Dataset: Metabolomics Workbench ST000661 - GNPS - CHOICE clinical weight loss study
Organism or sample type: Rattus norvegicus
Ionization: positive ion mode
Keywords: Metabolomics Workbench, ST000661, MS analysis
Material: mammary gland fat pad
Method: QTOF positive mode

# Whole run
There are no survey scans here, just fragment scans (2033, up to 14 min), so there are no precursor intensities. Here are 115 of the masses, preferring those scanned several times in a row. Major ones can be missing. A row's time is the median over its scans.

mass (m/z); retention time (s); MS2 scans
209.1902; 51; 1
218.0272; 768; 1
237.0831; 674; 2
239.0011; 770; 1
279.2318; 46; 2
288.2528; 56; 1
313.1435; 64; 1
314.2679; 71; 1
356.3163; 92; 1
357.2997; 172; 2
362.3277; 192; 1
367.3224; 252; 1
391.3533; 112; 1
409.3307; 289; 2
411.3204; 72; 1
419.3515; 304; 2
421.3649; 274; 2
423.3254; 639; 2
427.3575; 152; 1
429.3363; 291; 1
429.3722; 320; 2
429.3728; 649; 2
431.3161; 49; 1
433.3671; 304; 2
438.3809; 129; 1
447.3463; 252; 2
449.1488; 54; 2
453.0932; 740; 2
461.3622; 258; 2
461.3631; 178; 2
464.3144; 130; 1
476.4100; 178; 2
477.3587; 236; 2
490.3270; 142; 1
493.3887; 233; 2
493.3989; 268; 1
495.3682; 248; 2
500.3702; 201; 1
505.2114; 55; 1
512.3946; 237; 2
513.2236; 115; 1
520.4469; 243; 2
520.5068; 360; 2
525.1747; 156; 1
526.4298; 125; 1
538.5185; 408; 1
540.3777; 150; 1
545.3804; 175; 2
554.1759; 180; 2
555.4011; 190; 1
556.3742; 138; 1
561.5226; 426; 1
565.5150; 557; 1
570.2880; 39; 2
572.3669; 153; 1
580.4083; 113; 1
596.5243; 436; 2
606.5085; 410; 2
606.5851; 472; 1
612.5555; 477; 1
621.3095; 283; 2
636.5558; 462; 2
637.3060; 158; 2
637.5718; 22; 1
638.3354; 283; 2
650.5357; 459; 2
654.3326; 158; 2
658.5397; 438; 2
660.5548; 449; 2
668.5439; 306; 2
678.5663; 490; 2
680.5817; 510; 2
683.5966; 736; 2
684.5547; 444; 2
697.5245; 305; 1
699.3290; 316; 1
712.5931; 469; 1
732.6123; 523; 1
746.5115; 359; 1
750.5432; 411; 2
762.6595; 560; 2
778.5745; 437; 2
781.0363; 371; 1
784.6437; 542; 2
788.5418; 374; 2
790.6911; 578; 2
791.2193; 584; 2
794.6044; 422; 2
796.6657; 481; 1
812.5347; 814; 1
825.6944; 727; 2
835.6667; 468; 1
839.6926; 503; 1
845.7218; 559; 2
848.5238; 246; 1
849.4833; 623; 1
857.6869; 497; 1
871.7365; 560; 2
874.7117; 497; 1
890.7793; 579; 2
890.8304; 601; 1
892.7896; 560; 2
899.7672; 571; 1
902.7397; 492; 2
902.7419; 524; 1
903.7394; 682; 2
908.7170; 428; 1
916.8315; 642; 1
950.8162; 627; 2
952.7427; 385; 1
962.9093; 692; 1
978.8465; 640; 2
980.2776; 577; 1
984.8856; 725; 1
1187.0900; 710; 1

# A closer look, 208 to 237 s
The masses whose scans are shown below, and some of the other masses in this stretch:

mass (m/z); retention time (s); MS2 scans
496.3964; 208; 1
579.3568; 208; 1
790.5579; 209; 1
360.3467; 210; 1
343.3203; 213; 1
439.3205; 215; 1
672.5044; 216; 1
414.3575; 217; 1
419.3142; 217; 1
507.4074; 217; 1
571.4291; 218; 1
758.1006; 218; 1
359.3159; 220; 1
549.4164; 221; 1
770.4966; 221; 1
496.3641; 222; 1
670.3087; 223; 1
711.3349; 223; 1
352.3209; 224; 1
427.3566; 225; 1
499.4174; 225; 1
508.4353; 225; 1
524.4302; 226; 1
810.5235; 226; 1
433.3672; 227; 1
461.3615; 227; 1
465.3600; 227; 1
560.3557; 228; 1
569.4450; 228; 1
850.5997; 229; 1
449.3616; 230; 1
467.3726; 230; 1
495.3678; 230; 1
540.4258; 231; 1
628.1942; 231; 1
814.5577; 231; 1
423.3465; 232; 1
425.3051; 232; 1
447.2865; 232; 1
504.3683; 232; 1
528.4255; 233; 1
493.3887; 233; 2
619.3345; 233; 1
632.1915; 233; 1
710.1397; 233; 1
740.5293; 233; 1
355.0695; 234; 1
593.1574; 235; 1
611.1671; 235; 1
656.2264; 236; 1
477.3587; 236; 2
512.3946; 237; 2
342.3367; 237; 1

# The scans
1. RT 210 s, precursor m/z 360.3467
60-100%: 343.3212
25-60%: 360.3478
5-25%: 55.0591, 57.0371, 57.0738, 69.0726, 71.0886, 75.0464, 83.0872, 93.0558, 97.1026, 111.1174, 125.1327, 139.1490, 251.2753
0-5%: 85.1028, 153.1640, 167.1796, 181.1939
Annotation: A weak lead: MG O-18:1, C21H42O3, [M+NH4]+. Confidence 0.65.
Annotated peaks: 93.0558 C3H9O3+ | 111.1174 C8H15+ | 125.1327 C9H17+ | 139.1490 C10H19+ | 251.2753 C18H35+ | 343.3212 C21H43O3+ | 360.3478 precursor

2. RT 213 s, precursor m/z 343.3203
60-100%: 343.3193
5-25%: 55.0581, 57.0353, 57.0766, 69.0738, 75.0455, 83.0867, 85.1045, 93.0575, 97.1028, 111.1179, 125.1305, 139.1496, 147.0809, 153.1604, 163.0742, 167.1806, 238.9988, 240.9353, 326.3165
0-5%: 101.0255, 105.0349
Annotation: Comes out with scan 1, and the two masses fit one molecule, C21H42O3, as [M+NH4]+ there and [M+H]+ here. The ion is then C21H43O3+.

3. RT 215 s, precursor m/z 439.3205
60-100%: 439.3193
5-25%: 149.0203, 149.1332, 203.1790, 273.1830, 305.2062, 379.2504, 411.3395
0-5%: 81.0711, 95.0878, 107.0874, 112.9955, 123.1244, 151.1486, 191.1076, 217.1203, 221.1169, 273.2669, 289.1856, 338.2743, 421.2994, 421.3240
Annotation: Ion formula probably C29H43O3+. This scan alone may not settle the call.

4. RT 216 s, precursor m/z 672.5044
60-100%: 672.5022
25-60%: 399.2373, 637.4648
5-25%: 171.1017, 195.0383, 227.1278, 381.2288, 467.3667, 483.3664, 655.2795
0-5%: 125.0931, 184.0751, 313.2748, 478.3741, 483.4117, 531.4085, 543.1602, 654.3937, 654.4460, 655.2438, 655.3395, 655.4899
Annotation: Ion formula probably C37H70NO9+.

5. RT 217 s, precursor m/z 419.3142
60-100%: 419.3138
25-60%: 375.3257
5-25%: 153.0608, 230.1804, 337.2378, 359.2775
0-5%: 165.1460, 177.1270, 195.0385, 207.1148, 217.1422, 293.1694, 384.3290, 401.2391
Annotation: Ion formula probably C24H44NaO4+. Another ion of the same compound would help confirm this.

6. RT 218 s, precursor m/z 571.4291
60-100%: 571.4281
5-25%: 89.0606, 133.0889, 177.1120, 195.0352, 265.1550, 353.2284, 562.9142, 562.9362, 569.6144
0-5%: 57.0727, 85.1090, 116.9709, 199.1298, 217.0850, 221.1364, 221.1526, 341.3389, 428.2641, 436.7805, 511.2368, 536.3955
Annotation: Precursor loses H2O + NH3 to 536.3955. Small ions: 89.0606 C4H9O2+. Often a marker: 89.0606 (polyethylene glycol unit); isomers are possible.

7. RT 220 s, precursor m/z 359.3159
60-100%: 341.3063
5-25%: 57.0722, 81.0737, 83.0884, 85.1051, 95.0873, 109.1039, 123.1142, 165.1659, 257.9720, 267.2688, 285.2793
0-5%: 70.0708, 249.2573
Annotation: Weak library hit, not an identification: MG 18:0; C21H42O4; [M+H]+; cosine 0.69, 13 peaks. Ranked ion formulas (unconfirmed): C21H43O4+, score 0.86. The first would be C21H42O4 as [M+H]+. Under C21H43O4+: assigned product ions: 341.3063 C21H41O3+, 285.2793 C18H37O2+, 267.2688 C18H35O+. Precursor loses H2O to 341.3063.

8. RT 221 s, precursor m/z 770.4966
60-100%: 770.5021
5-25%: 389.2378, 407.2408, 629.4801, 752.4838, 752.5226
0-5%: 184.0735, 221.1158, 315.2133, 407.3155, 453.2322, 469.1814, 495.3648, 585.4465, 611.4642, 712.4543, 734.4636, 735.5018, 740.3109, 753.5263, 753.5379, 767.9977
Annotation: Ion formula probably C41H73NO10P+. Confidence 0.56.
Annotated peaks: 184.0735 C5H15NO4P+ | 315.2133 C24H27+ | 389.2378 C26H31NO2+• | 407.3155 C25H43O4+ | 585.4465 C37H62O3P+ | 629.4801 C39H65O6+ | 712.4543 C38H67NO9P+ | 752.4838 C41H71NO9P+ | 770.5021 precursor

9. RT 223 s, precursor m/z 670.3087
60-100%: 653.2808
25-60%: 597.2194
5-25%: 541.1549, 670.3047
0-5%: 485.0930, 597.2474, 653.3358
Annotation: Ranked ion formulas (unconfirmed): C32H48NO14+, score 0.19.

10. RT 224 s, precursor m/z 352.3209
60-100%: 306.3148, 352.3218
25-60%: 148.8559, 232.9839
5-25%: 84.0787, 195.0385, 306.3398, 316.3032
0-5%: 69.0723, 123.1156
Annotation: Ion formula probably C22H42NO2+.

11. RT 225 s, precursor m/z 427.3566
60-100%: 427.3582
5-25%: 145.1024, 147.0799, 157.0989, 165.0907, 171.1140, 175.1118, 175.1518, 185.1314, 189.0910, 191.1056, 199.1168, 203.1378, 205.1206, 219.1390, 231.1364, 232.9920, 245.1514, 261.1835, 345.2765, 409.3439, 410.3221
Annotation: Ion formula probably C29H47O2+.

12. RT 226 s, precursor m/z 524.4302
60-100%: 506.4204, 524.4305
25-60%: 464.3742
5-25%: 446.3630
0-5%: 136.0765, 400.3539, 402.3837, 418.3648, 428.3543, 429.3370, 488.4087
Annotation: Ion formula probably C31H58NO5+. Confidence 0.73.
Annotated peaks: 136.0765 C8H10NO+ | 428.3543 C28H46NO2+ | 446.3630 C28H48NO3+ | 464.3742 C28H50NO4+ | 488.4087 C31H54NO3+ | 506.4204 C31H56NO4+ | 524.4305 precursor

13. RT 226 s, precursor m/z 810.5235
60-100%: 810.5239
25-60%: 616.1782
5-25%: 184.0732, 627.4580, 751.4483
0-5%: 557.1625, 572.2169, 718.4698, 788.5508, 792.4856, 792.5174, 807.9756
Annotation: Ion formula probably C42H78NNaO10P+. Another ion of the same compound would help confirm this.

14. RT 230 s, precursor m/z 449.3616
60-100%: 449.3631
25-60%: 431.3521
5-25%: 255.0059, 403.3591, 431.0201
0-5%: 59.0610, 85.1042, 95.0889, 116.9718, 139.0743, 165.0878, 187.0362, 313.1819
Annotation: Composition C28H49O4+; not identified further. Confidence 0.92.
Structure candidates for C28H48O4 [M+H]+, most likely first: 32% Typhasterol, CC(C)C(C)C(O)C(O)C(C)C1CCC2C3CC(=O)C4CC(O)CCC4(C)C3CCC12C | 4% CC(C)C(C)C(O)C(O)C(C)C1CCC2C3COC(=O)C4CCCCC4(C)C3CCC12C | 64% something else
Annotated peaks: 403.3591 C27H47O2+ | 431.3521 C28H47O3+ | 449.3631 precursor

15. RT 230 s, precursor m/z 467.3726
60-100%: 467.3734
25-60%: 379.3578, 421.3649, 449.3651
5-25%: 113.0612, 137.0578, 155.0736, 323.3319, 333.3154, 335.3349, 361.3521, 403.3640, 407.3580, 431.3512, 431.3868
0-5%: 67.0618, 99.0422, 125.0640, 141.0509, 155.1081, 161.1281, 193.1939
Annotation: Composition C28H51O5+; not identified further. This scan alone may not settle the call.

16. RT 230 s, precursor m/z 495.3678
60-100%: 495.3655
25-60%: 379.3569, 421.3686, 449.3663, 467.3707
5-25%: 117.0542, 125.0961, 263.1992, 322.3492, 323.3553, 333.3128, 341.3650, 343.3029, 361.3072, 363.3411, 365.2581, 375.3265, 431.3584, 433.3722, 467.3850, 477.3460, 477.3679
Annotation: Precursor loses CH2O2 to 449.3663, C2H2O3 to 421.3686. Small ions: 117.0542 C5H9O3+.

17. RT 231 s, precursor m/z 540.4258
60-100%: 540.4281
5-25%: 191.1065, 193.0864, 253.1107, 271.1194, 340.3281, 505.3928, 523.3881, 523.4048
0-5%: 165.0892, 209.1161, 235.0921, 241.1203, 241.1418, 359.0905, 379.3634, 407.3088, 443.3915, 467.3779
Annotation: Ion formula probably C31H58NO6+. This scan alone may not settle the call.

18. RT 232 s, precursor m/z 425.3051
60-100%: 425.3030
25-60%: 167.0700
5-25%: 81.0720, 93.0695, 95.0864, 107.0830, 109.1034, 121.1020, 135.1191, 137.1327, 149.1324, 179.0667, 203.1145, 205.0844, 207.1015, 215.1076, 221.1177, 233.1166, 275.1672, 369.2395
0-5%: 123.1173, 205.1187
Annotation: C28H41O3+; most likely C28H40O3 as [M+H]+. No structure assigned. Confidence 0.79.
Structure candidates for C28H40O3 [M+H]+, most likely first: 16% CCCCCCCc1ccc(-c2ccc(C(=O)OC(C)(C)CCC(C)(C)O)cc2)cc1 | 84% something else
Annotated peaks: 93.0695 C7H9+ | 95.0864 C7H11+ | 121.1020 C9H13+ | 123.1173 C9H15+ | 137.1327 C10H17+ | 149.1324 C11H17+ | 167.0700 C9H11O3+ | 207.1015 C12H15O3+ | 215.1076 C14H15O2+ | 221.1177 C13H17O3+ | 233.1166 C14H17O3+ | 425.3030 precursor

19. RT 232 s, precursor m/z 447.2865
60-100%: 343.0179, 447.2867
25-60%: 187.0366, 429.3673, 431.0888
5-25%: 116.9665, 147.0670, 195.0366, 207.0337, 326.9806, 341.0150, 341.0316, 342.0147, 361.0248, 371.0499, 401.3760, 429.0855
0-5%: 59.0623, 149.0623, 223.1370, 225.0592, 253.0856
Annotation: Elutes with scan 18, and the two masses fit one molecule, C28H40O3, as [M+H]+ there and [M+Na]+ here. That would make the ion C28H40NaO3+.

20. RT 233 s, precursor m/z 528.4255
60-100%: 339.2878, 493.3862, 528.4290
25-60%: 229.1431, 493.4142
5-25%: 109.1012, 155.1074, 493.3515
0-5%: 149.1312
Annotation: Small ions: 155.1074 C9H15O2+, 109.1012 C8H13+.

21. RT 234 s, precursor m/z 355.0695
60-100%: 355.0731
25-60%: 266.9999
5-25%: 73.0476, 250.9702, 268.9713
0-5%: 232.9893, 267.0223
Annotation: Likely siloxane background ion. Confidence 0.95.

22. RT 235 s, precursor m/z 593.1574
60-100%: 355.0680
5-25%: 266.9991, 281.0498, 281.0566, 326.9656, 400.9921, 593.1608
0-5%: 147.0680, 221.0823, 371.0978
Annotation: Likely siloxane background ion. Confidence 0.95.

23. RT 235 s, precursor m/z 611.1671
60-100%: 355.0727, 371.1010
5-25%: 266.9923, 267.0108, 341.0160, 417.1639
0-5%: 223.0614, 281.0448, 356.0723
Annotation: Likely siloxane background ion. Confidence 0.95.

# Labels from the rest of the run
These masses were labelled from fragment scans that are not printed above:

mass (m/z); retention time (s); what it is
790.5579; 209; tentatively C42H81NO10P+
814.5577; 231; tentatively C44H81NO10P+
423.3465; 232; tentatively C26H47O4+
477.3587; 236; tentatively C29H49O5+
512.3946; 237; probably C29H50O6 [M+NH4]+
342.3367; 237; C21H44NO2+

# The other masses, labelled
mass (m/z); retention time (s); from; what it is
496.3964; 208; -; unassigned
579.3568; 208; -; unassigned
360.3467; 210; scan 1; tentatively MG O-18:1, C21H42O3 [M+NH4]+
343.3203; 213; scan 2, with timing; probably [M+H]+ of the molecule that gives 360.3467 (tentatively MG O-18:1)
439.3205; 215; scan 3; tentatively C29H43O3+
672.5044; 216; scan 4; tentatively C37H70NO9+
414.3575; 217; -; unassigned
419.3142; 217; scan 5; tentatively C24H44NaO4+
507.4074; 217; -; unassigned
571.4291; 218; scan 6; unassigned
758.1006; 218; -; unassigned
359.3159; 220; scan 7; unassigned
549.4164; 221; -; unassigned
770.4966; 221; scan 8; tentatively C41H73NO10P+
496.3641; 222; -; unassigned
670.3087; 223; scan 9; unassigned
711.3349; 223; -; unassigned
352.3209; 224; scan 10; tentatively C22H42NO2+
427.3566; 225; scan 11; tentatively C29H47O2+
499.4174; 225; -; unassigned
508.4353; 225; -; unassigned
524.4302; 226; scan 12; tentatively C31H58NO5+
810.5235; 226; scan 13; tentatively C42H78NNaO10P+
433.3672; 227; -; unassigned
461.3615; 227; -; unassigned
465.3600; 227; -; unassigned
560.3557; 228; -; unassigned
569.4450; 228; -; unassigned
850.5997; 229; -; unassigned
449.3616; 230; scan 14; C28H49O4+
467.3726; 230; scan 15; probably C28H51O5+
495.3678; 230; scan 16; unassigned
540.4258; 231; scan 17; tentatively C31H58NO6+
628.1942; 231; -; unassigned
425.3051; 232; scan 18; probably C28H40O3 [M+H]+
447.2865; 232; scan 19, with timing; probably [M+Na]+ of the molecule that gives 425.3051 (C28H40O3)
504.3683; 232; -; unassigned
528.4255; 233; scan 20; unassigned
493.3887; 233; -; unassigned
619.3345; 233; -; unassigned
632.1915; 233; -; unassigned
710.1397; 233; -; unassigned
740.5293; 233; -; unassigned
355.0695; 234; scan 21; probably a siloxane background ion
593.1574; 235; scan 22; probably a siloxane background ion
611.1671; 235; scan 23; probably a siloxane background ion
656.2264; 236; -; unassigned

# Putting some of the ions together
- At 210 s, 2 masses probably come from one molecule, tentatively MG O-18:1 (C21H42O3): 360.3467 [M+NH4]+ and 343.3203 [M+H]+.
- At 232 s, 2 masses probably come from one molecule, C28H40O3: 425.3051 [M+H]+ and 447.2865 [M+Na]+.